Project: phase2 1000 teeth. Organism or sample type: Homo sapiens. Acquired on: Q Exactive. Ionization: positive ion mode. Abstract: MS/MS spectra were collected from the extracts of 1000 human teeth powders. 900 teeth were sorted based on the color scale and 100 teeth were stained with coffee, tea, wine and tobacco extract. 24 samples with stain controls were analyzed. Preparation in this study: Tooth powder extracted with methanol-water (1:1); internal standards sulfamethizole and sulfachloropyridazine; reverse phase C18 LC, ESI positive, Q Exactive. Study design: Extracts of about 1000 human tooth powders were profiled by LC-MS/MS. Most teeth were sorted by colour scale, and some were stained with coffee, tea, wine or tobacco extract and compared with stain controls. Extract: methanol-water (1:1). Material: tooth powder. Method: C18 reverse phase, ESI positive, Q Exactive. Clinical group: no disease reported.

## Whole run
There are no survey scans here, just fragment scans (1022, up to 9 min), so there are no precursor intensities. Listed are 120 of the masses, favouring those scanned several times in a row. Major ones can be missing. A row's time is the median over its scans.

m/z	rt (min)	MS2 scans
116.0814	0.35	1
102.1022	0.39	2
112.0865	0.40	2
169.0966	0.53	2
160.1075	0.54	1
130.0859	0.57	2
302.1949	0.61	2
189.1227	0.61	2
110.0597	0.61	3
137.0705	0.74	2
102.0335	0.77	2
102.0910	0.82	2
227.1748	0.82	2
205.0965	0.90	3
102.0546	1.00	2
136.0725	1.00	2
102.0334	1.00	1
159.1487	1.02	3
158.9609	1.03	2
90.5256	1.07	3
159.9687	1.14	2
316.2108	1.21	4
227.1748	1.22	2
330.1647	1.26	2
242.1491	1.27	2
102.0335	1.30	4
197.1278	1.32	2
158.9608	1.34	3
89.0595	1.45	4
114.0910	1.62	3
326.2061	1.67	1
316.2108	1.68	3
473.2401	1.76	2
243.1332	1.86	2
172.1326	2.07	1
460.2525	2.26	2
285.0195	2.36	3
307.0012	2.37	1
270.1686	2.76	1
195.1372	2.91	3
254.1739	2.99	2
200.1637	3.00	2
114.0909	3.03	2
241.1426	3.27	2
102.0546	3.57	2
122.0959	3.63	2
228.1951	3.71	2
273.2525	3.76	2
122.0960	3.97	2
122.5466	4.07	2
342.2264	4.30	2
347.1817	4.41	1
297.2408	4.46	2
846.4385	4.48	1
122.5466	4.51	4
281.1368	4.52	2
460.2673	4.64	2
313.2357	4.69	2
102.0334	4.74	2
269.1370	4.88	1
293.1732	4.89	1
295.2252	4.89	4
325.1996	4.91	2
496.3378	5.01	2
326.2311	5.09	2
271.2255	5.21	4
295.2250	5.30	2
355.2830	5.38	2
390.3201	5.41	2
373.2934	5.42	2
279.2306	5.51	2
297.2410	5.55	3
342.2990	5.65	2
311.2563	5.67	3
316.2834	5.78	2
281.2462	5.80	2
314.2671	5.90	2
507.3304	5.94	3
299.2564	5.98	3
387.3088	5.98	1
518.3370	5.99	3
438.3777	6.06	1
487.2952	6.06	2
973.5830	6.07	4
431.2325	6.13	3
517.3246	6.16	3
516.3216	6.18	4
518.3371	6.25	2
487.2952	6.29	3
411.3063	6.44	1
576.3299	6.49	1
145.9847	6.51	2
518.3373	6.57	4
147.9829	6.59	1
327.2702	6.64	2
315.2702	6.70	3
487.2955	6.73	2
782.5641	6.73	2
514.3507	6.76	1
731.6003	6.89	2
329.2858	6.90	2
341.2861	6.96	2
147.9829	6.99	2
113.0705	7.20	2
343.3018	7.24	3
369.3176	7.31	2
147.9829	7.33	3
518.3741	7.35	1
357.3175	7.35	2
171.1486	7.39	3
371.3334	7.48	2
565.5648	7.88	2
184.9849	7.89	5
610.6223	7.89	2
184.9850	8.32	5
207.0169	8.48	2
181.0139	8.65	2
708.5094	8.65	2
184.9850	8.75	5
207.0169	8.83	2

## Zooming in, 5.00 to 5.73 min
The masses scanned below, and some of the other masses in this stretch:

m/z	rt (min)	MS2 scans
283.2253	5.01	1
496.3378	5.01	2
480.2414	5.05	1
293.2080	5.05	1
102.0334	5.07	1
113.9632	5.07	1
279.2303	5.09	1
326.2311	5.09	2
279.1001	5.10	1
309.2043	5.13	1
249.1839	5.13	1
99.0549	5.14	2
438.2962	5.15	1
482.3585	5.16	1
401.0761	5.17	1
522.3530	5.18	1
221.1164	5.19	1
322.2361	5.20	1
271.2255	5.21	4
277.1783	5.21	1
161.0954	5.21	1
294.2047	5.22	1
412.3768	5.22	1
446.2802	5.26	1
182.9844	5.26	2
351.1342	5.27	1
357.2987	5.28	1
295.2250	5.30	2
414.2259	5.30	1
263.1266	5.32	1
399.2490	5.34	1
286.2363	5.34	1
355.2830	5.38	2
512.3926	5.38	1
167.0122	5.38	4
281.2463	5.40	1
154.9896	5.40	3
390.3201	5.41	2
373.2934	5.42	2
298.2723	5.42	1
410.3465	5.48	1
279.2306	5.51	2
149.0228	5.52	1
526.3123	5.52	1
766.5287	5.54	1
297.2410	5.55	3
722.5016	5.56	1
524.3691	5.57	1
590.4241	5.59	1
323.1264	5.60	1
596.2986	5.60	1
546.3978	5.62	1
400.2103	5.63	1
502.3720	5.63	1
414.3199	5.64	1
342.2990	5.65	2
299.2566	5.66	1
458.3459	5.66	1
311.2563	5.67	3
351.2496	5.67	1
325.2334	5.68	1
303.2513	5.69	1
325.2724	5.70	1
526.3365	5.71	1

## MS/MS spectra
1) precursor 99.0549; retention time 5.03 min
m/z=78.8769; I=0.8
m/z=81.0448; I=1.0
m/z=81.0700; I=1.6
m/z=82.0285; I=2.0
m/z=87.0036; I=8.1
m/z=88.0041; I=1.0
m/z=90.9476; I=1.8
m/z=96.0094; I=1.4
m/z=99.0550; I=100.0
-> Tentative composition C4H7N2O+.

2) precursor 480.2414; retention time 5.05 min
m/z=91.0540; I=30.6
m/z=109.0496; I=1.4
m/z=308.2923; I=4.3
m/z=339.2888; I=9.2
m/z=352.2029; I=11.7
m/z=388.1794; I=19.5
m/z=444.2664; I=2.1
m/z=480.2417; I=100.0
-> Tentative composition C21H38NO11+. This spectrum alone may not be enough to confirm it. (p = 0.55).
Fragment ions: 480.2417 C21H38NO11+ (precursor) | 388.1794 C14H30NO11+ loss of C7H8 | 109.0496 C3H9O4+ | 91.0540 C7H7+

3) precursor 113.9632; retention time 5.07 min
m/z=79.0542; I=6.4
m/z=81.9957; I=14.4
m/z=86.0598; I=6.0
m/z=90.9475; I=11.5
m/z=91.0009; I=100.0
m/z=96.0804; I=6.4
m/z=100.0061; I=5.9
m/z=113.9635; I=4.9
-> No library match. Formula: undetermined.

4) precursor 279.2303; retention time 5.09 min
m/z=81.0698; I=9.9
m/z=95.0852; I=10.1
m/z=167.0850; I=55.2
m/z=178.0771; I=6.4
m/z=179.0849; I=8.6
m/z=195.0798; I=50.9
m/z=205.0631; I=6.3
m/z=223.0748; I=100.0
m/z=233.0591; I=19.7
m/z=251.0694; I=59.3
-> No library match. Formula: undetermined. Small ions: 95.0852 C7H11+, 81.0698 C6H9+.

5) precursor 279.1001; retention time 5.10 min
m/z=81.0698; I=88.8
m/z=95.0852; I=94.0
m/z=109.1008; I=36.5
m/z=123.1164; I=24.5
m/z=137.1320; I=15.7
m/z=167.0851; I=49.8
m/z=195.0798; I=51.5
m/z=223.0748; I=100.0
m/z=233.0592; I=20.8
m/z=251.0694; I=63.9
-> C18H15O3+; most likely C18H14O3 as [M+H]+. No structure assigned. (p = 0.81).
Fragment ions: 251.0694 C16H11O3+ loss of C2H4 | 233.0592 C16H9O2+ loss of C2H6O | 223.0748 C15H11O2+ loss of C3H4O | 195.0798 C14H11O+ loss of C4H4O2 | 167.0851 C13H11+ | 81.0698 C6H9+
Ranked candidates for C18H14O3 [M+H]+: 2-ethoxy-3-phenylnaphthalene-1,4-dione, CCOC1=C(c2ccccc2)C(=O)c2ccccc2C1=O, p=0.35 | 2-ethoxy-6-phenylnaphthalene-1,4-dione, CCOC1=CC(=O)c2cc(-c3ccccc3)ccc2C1=O, p=0.05 | other, p=0.60

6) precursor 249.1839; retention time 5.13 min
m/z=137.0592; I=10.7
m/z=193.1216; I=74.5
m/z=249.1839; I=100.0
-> [M+H]+ of C16H24O2, probably 3',5'-Bis(tert-butyl)-4'-hydroxyacetophenone, CC(=O)c1cc(C(C)(C)C)c(O)c(C(C)(C)C)c1. (p = 0.86).
Fragment ions: 249.1839 C16H25O2+ (precursor) | 193.1216 C12H17O2+ (piece *c1cc(C(C)=O)cc(C(C)(C)C)c1O) | 137.0592 C8H9O2+
Ranked candidates for C16H24O2 [M+H]+: 3',5'-Bis(tert-butyl)-4'-hydroxyacetophenone, CC(=O)c1cc(C(C)(C)C)c(O)c(C(C)(C)C)c1, p=0.86 | 1-(3,5-dibutyl-4-hydroxyphenyl)ethanone, CCCCc1cc(C(C)=O)cc(CCCC)c1O, p=0.04 | other, p=0.10

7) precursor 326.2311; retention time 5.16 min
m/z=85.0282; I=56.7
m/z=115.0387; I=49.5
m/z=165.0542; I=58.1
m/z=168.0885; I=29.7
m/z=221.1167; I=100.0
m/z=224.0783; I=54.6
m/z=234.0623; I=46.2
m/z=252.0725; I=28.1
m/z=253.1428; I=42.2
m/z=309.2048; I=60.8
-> C18H32NO4+; most likely C18H28O4 as [M+NH4]+. No structure assigned. Some main peaks are unassigned, so the spectrum may be mixed.

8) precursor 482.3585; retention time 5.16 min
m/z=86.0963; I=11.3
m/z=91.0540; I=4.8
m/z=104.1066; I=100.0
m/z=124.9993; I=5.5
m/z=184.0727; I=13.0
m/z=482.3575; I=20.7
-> Likely the lipid LPC O-16:0 (C24H52NO6P, [M+H]+). (p = 0.84).
Fragment ions: 482.3575 C24H53NO6P+ (precursor) | 184.0727 C5H15NO4P+ | 124.9993 C2H6O4P+ | 104.1066 C5H14NO+ | 91.0540 C7H7+ | 86.0963 C5H12N+

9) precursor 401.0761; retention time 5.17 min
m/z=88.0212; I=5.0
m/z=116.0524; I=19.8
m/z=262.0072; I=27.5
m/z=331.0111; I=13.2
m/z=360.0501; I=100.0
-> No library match. Tentative formulas, best first: C12H22N2O9PS+, score 0.40; C17H18N2NaO6S+, score 0.17.

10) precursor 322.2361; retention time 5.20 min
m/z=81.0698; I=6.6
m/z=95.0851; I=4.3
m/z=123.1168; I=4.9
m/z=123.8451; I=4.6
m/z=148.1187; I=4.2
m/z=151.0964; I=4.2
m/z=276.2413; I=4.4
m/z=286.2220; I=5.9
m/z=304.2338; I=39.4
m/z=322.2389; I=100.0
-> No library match. Formula: undetermined. Small ions: 123.1168 C9H15+, 95.0851 C7H11+, 81.0698 C6H9+.

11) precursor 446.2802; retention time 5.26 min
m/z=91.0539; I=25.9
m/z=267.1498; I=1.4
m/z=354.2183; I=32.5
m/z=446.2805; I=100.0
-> Tentatively Strepthonium A, CC(C)(C)CC(C)(C)c1ccc(OCCOCC[N+](C)(C)Cc2ccccc2)c(Cl)c1 (C27H41ClNO2, [M]+). (p = 0.65). Likely class: Benzene and substituted derivatives.
Fragment ions: 446.2805 C27H41ClNO2+ (precursor) | 354.2183 C20H33ClNO2+ loss of C7H8 | 267.1498 C16H24ClO+ | 91.0539 C7H7+
Ranked candidates for C27H41ClNO2 [M]+: Strepthonium A, CC(C)(C)CC(C)(C)c1ccc(OCCOCC[N+](C)(C)Cc2ccccc2)c(Cl)c1, p=0.65 | other, p=0.35

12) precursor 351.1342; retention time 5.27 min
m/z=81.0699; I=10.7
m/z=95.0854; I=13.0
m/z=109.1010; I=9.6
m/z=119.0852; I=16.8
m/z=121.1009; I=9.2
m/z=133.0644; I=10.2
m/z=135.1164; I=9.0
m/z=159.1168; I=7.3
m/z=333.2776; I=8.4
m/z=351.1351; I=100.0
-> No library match. Tentative formulas, best first: C18H24O5P+, score 0.39. Small ions: 159.1168 C12H15+, 135.1164 C10H15+, 121.1009 C9H13+, 119.0852 C9H11+, 109.1010 C8H13+, 95.0854 C7H11+, 81.0699 C6H9+.

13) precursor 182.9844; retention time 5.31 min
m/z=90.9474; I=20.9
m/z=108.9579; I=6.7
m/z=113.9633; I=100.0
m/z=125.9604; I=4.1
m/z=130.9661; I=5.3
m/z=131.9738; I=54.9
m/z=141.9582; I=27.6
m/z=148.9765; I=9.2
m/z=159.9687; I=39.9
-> Reads as inorganic or metal-containing ion. (p = 0.80)

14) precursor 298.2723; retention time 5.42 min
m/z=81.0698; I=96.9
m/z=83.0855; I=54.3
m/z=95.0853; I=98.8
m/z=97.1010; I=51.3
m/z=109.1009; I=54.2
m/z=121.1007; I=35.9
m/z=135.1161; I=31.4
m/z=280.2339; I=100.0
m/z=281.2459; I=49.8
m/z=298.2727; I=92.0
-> The ion is C18H36NO2+. (p = 1.00). Likely class: Fatty Acyls.
Fragment ions: 298.2727 C18H36NO2+ (precursor) | 281.2459 C18H33O2+ loss of NH3 | 135.1161 C10H15+ | 121.1007 C9H13+ | 109.1009 C8H13+ | 97.1010 C7H13+ | 95.0853 C7H11+ | 83.0855 C6H11+ | 81.0698 C6H9+
Ranked candidates for C18H35NO2 [M+H]+: CCCCCCCCCC(=O)CCCCCCCC(N)=O (in silico), p=0.17 | 8-(3-octyloxiran-2-yl)octanamide, CCCCCCCCC1OC1CCCCCCCC(N)=O, p=0.04 | other, p=0.79

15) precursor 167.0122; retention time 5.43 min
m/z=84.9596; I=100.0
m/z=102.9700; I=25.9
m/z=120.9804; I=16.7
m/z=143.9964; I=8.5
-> Reads as inorganic or metal-containing ion. (p = 0.80)

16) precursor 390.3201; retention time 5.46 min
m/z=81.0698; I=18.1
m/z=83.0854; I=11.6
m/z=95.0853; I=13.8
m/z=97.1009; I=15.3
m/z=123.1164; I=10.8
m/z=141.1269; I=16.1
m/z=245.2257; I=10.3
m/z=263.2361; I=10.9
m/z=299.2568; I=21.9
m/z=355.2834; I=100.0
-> Likely the lipid MG 18:1;O (C21H40O5, [M+NH4]+). (p = 0.74).
Fragment ions: 355.2834 C21H39O4+ loss of H2O + NH3 | 299.2568 C18H35O3+ loss of C3H9NO2 | 263.2361 C18H31O+ | 245.2257 C18H29+ | 141.1269 C9H17O+ | 123.1164 C9H15+ | 97.1009 C7H13+ | 95.0853 C7H11+ | 83.0854 C6H11+ | 81.0698 C6H9+

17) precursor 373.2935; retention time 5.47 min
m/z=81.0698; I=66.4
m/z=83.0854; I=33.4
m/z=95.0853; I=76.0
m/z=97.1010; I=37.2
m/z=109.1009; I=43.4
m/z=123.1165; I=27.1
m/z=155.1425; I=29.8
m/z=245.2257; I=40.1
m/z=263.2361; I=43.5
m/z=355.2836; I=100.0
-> Appears at about the same time as scan 16, and together they fit one molecule, C21H40O5, as [M+NH4]+ there and [M+H]+ here. A weak lead: MG 18:1;O, C21H40O5, [M+H]+. (p = 0.69).
Fragment ions: 355.2836 C21H39O4+ loss of H2O | 263.2361 C18H31O+ | 245.2257 C18H29+ | 155.1425 C10H19O+ | 123.1165 C9H15+ | 109.1009 C8H13+ | 97.1010 C7H13+ | 95.0853 C7H11+ | 83.0854 C6H11+ | 81.0698 C6H9+

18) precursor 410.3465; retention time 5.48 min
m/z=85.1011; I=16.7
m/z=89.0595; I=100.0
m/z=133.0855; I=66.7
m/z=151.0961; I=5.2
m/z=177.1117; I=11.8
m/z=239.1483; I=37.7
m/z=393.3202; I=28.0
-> Tentatively 2-[2-[2-[2-(2-undecoxyethoxy)ethoxy]ethoxy]ethoxy]ethanol, CCCCCCCCCCCOCCOCCOCCOCCOCCO or a related isomer (C21H44O6, [M+NH4]+). (p = 0.66). Likely class: Organooxygen compounds.
Fragment ions: 393.3202 C21H45O6+ loss of NH3 | 239.1483 C10H23O6+ | 151.0961 C6H15O4+ | 85.1011 C6H13+

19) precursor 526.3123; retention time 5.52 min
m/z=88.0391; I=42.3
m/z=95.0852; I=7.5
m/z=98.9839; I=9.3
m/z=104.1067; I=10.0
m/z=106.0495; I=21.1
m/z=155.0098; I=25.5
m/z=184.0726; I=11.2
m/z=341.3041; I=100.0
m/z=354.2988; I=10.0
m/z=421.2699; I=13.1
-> A weak lead: LPS 18:0, C24H48NO9P, [M+H]+. (p = 0.91).
Fragment ions: 421.2699 C21H42O6P+ | 354.2988 C21H40NO3+ | 341.3041 C21H41O3+ | 184.0726 C5H15NO4P+ | 155.0098 C3H8O5P+ | 106.0495 C3H8NO3+ | 104.1067 C5H14NO+ | 98.9839 H4O4P+ | 95.0852 C7H11+ | 88.0391 C3H6NO2+

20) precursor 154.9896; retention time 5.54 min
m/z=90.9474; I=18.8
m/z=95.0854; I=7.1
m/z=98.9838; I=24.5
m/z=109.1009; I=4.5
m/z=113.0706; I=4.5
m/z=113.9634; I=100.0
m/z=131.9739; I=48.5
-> Reads as inorganic or metal-containing ion. (p = 0.80)

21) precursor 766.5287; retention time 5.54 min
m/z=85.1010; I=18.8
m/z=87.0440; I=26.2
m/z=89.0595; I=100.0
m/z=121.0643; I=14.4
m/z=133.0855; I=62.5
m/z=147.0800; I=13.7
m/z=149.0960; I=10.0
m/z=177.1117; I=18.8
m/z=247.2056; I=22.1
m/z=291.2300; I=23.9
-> Tentatively CCCCCCCCCc1ccc(OCCOCCOCCOCCOCCOCCOCCOCCOCCOCCOCCOCCO)cc1 or a related isomer (C39H72O13, [M+NH4]+). (p = 0.52).
Fragment ions: 291.2300 C19H31O2+ | 247.2056 C17H27O+ | 177.1117 C8H17O4+ | 149.0960 C10H13O+ | 147.0800 C10H11O+ | 133.0855 C6H13O3+ | 121.0643 C8H9O+ | 89.0595 C4H9O2+ | 87.0440 C4H7O2+ | 85.1010 C6H13+
Ranked candidates for C39H72O13 [M+NH4]+: CCCCCCCCCc1ccc(OCCOCCOCCOCCOCCOCCOCCOCCOCCOCCOCCOCCO)cc1, p=0.33 | CCCCCCC(C)(C)c1ccc(OCCOCCOCCOCCOCCOCCOCCOCCOCCOCCOCCOCCO)cc1, p=0.04 | other, p=0.63

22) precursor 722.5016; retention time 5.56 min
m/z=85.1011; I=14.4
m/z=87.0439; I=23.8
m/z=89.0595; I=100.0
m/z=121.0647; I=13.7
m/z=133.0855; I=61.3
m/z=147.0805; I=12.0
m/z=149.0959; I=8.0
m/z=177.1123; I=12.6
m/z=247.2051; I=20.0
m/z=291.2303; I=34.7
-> Tentatively CCCCCCCCCc1ccc(OCCOCCOCCOCCOCCOCCOCCOCCOCCOCCOCCO)cc1 or a related isomer (C37H68O12, [M+NH4]+). (p = 0.52). Likely class: Phenol ethers.
Fragment ions: 291.2303 C19H31O2+ | 247.2051 C17H27O+ | 177.1123 C8H17O4+ | 149.0959 C10H13O+ | 147.0805 C10H11O+ | 133.0855 C6H13O3+ | 121.0647 C8H9O+ | 89.0595 C4H9O2+ | 87.0439 C4H7O2+ | 85.1011 C6H13+
Ranked candidates for C37H68O12 [M+NH4]+: CCCCCCCCCc1ccc(OCCOCCOCCOCCOCCOCCOCCOCCOCCOCCOCCO)cc1, p=0.37 | CCCCCCC(C)(C)c1ccc(OCCOCCOCCOCCOCCOCCOCCOCCOCCOCCOCCO)cc1, p=0.11 | CCC(C)CCC(CC)c1ccc(OCCOCCOCCOCCOCCOCCOCCOCCOCCOCCOCCO)cc1, p=0.06 | other, p=0.46

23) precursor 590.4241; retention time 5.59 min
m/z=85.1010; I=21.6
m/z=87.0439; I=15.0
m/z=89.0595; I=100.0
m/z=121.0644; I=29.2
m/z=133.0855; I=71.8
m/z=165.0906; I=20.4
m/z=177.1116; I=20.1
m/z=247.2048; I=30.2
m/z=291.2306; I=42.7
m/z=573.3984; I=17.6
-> Tentatively CCCCCCCCCc1ccc(OCCOCCOCCOCCOCCOCCOCCOCCO)cc1 or a related isomer (C31H56O9, [M+NH4]+). (p = 0.52). Likely class: Phenol ethers.
Fragment ions: 573.3984 C31H57O9+ loss of NH3 | 291.2306 C19H31O2+ | 247.2048 C17H27O+ | 165.0906 C10H13O2+ | 121.0644 C8H9O+ | 87.0439 C4H7O2+ | 85.1010 C6H13+
Ranked candidates for C31H56O9 [M+NH4]+: CCCCCCCCCc1ccc(OCCOCCOCCOCCOCCOCCOCCOCCO)cc1, p=0.30 | CCCCCCC(C)(C)c1ccc(OCCOCCOCCOCCOCCOCCOCCOCCO)cc1, p=0.20 | other, p=0.50

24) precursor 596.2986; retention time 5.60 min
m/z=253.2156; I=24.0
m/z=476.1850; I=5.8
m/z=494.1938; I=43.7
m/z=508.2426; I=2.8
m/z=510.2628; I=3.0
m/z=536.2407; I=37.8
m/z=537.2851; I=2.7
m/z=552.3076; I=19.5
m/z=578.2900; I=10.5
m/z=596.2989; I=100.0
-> Tentative composition C37H42NO6+. (p = 0.61).
Fragment ions: 596.2989 C37H42NO6+ (precursor) | 578.2900 C37H40NO5+ loss of H2O | 552.3076 C36H42NO4+ loss of CO2 | 536.2407 C34H34NO5+ loss of C3H8O | 510.2628 C33H36NO4+ loss of C4H6O2 | 494.1938 C31H28NO5+ | 253.2156 C16H29O2+

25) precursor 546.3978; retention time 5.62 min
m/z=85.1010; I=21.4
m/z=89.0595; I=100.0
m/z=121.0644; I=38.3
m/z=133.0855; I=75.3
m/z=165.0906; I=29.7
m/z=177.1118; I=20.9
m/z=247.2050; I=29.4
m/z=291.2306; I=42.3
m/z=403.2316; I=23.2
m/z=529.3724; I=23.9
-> Tentatively CCCCCCCCCc1ccc(OCCOCCOCCOCCOCCOCCOCCO)cc1 or a related isomer (C29H52O8, [M+NH4]+). (p = 0.52). Likely class: Benzene and substituted derivatives.
Fragment ions: 529.3724 C29H53O8+ loss of NH3 | 403.2316 C20H35O8+ | 291.2306 C19H31O2+ | 247.2050 C17H27O+ | 165.0906 C10H13O2+ | 121.0644 C8H9O+ | 85.1010 C6H13+
Ranked candidates for C29H52O8 [M+NH4]+: CCCCCCCCCc1ccc(OCCOCCOCCOCCOCCOCCOCCO)cc1, p=0.22 | CCCCCCC(C)(C)c1ccc(OCCOCCOCCOCCOCCOCCOCCO)cc1, p=0.18 | other, p=0.60

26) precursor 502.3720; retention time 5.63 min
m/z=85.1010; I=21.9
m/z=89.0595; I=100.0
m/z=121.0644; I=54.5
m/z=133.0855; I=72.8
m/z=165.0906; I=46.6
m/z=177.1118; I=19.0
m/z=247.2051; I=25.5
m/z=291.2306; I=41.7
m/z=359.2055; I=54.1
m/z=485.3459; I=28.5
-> C27H52NO7+; most likely C27H48O7 as [M+NH4]+. No structure assigned. (p = 1.00). Likely class: Benzene and substituted derivatives.
Fragment ions: 485.3459 C27H49O7+ loss of NH3 | 359.2055 C18H31O7+ | 247.2051 C17H27O+ | 165.0906 C10H13O2+ | 121.0644 C8H9O+ | 85.1010 C6H13+
Ranked candidates for C27H48O7 [M+NH4]+: CCCCCCC(C)(C)c1ccc(OCCOCCOCCOCCOCCOCCO)cc1, p=0.21 | CCCCCCCCCc1ccc(OCCOCCOCCOCCOCCOCCO)cc1, p=0.14 | other, p=0.65

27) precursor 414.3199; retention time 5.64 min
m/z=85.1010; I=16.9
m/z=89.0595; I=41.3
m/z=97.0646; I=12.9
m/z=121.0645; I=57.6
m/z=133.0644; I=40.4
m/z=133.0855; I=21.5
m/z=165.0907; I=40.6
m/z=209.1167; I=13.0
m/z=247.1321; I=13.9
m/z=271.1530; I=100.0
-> C23H44NO5+; most likely C23H40O5 as [M+NH4]+. No structure assigned. (p = 0.98).
Fragment ions: 271.1530 C14H23O5+ | 209.1167 C12H17O3+ | 165.0907 C10H13O2+ | 133.0644 C9H9O+ | 121.0645 C8H9O+ | 97.0646 C6H9O+ | 85.1010 C6H13+

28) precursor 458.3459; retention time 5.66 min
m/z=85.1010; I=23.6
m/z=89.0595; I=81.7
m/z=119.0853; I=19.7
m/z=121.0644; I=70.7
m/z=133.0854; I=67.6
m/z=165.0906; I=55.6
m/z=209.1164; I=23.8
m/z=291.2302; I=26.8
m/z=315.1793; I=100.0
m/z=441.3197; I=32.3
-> C25H48NO6+; most likely C25H44O6 as [M+NH4]+. No structure assigned. (p = 1.00). Likely class: Benzene and substituted derivatives.
Fragment ions: 441.3197 C25H45O6+ loss of NH3 | 315.1793 C16H27O6+ | 209.1164 C12H17O3+ | 165.0906 C10H13O2+ | 121.0644 C8H9O+ | 119.0853 C9H11+ | 85.1010 C6H13+
Ranked candidates for C25H44O6 [M+NH4]+: CCCCCCC(C)(C)c1ccc(OCCOCCOCCOCCOCCO)cc1, p=0.28 | CCCCCCCCCc1ccc(OCCOCCOCCOCCOCCO)cc1, p=0.14 | other, p=0.58

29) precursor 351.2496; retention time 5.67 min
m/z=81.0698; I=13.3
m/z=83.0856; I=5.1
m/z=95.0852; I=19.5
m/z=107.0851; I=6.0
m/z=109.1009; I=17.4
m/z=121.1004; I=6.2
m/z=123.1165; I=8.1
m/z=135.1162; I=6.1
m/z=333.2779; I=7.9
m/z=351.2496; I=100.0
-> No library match. Tentative formulas, best first: C19H36NaO4+, score 0.16. Small ions: 135.1162 C10H15+, 123.1165 C9H15+, 121.1004 C9H13+, 109.1009 C8H13+, 107.0851 C8H11+, 95.0852 C7H11+, 83.0856 C6H11+, 81.0698 C6H9+.

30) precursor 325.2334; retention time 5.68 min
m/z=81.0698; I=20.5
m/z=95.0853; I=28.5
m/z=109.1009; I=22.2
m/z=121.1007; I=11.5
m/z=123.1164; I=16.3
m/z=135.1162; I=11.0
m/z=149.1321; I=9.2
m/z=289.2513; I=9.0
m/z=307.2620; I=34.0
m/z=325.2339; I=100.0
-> The ion is C17H34NaO4+. (p = 0.98). Likely class: Glycerolipids. This ion alone may not settle the call.
Fragment ions: 325.2339 C17H34NaO4+ (precursor) | 149.1321 C11H17+ | 135.1162 C10H15+ | 123.1164 C9H15+ | 121.1007 C9H13+ | 109.1009 C8H13+ | 95.0853 C7H11+ | 81.0698 C6H9+

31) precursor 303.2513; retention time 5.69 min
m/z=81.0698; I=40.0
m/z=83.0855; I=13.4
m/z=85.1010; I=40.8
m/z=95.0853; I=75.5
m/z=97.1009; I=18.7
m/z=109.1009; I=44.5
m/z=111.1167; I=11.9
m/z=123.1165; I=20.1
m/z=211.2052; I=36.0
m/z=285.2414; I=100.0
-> C17H34O4, [M+H]+: MG 14:0 or an isomer (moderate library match). Branching and the place of the chain on the backbone are not determined.
Fragment ions: 285.2414 C17H33O3+ loss of H2O | 211.2052 C14H27O+ loss of C3H8O3 | 123.1165 C9H15+ | 111.1167 C8H15+ | 109.1009 C8H13+ | 97.1009 C7H13+ | 95.0853 C7H11+ | 85.1010 C6H13+ | 83.0855 C6H11+ | 81.0698 C6H9+

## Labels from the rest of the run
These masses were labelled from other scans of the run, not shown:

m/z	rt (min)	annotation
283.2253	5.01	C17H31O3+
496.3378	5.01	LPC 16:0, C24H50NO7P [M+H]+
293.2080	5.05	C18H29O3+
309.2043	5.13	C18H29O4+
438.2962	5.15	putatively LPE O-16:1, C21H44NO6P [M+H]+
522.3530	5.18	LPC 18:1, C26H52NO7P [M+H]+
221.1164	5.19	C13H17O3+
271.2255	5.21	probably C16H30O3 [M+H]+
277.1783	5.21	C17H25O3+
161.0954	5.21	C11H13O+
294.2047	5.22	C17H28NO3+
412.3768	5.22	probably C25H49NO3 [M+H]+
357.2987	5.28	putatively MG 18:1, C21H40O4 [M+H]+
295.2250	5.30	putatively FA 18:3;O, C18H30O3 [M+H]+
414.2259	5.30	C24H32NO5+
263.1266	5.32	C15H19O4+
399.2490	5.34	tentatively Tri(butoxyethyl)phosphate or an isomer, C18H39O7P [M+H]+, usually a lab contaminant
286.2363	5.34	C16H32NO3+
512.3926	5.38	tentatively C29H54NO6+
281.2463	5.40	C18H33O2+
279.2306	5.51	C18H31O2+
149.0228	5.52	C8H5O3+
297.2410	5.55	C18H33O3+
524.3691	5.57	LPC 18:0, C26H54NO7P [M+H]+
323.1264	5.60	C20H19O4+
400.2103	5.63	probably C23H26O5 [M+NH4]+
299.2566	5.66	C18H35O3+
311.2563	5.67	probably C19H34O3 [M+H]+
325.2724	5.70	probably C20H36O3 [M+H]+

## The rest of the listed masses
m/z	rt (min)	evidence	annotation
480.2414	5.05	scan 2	tentatively C21H38NO11+
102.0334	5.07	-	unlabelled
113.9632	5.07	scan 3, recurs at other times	unlabelled (perhaps background, or a peak's tail)
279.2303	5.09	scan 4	unlabelled
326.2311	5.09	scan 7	probably C18H28O4 [M+NH4]+ (the spectrum may be mixed)
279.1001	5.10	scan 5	probably C18H14O3 [M+H]+
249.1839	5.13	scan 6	likely 3',5'-Bis(tert-butyl)-4'-hydroxyacetophenone, C16H24O2 [M+H]+, usually a lab contaminant
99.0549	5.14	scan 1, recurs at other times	tentatively C4H7N2O+ (perhaps background, or a peak's tail)
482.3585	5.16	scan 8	likely LPC O-16:0, C24H52NO6P [M+H]+
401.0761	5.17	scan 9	unlabelled
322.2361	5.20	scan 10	unlabelled
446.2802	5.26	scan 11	tentatively Strepthonium A, C27H41ClNO2 [M]+
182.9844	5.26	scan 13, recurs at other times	probably an inorganic or metal-containing ion (perhaps background, or a peak's tail)
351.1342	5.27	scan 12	unlabelled
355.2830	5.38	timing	probably [M+H-H2O]+ of the molecule that gives 390.3201 (likely MG 18:1;O)
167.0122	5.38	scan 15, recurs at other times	probably an inorganic or metal-containing ion (perhaps background, or a peak's tail)
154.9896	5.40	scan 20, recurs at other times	probably an inorganic or metal-containing ion (perhaps background, or a peak's tail)
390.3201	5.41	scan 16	likely MG 18:1;O, C21H40O5 [M+NH4]+
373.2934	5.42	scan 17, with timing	probably [M+H]+ of the molecule that gives 390.3201 (likely MG 18:1;O)
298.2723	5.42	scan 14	C18H36NO2+
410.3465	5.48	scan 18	tentatively 2-[2-[2-[2-(2-undecoxyethoxy)ethoxy]ethoxy]ethoxy]ethanol or an isomer, C21H44O6 [M+NH4]+, usually a lab contaminant
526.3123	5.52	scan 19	tentatively LPS 18:0, C24H48NO9P [M+H]+
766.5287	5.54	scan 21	tentatively CCCCCCCCCc1ccc(OCCOCCOCCOCCOCCOCCOCCOCCOCCOCCOCCOCCO)cc1 or an isomer, C39H72O13 [M+NH4]+, usually a lab contaminant
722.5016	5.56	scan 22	tentatively CCCCCCCCCc1ccc(OCCOCCOCCOCCOCCOCCOCCOCCOCCOCCOCCO)cc1 or an isomer, C37H68O12 [M+NH4]+, usually a lab contaminant
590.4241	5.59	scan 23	tentatively CCCCCCCCCc1ccc(OCCOCCOCCOCCOCCOCCOCCOCCO)cc1 or an isomer, C31H56O9 [M+NH4]+, usually a lab contaminant
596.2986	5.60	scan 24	tentatively C37H42NO6+
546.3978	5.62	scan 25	tentatively CCCCCCCCCc1ccc(OCCOCCOCCOCCOCCOCCOCCO)cc1 or an isomer, C29H52O8 [M+NH4]+, usually a lab contaminant
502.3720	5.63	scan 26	probably C27H48O7 [M+NH4]+, in a PEG-type series, so probably a contaminant
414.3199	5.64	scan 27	probably C23H40O5 [M+NH4]+, in a PEG-type series, so probably a contaminant
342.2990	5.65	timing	probably [M+NH4]+ of the molecule that gives 325.2724 (C20H36O3)
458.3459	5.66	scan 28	probably C25H44O6 [M+NH4]+, in a PEG-type series, so probably a contaminant
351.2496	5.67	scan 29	unlabelled
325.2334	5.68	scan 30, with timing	probably [M+Na]+ of the molecule that gives 303.2513 (tentatively MG 14:0 or an isomer)
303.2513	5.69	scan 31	tentatively MG 14:0 or an isomer, C17H34O4 [M+H]+
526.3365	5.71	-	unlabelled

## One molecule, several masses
- At 5.41 min, 3 masses probably come from one molecule, likely MG 18:1;O (C21H40O5): 390.3201 [M+NH4]+, 373.2934 [M+H]+ and 355.2830 [M+H-H2O]+.
- At 5.69 min, 2 masses probably come from one molecule, tentatively MG 14:0 or an isomer (C17H34O4): 303.2513 [M+H]+ and 325.2334 [M+Na]+.
- At 5.70 min, 2 masses probably come from one molecule, C20H36O3: 325.2724 [M+H]+ and 342.2990 [M+NH4]+.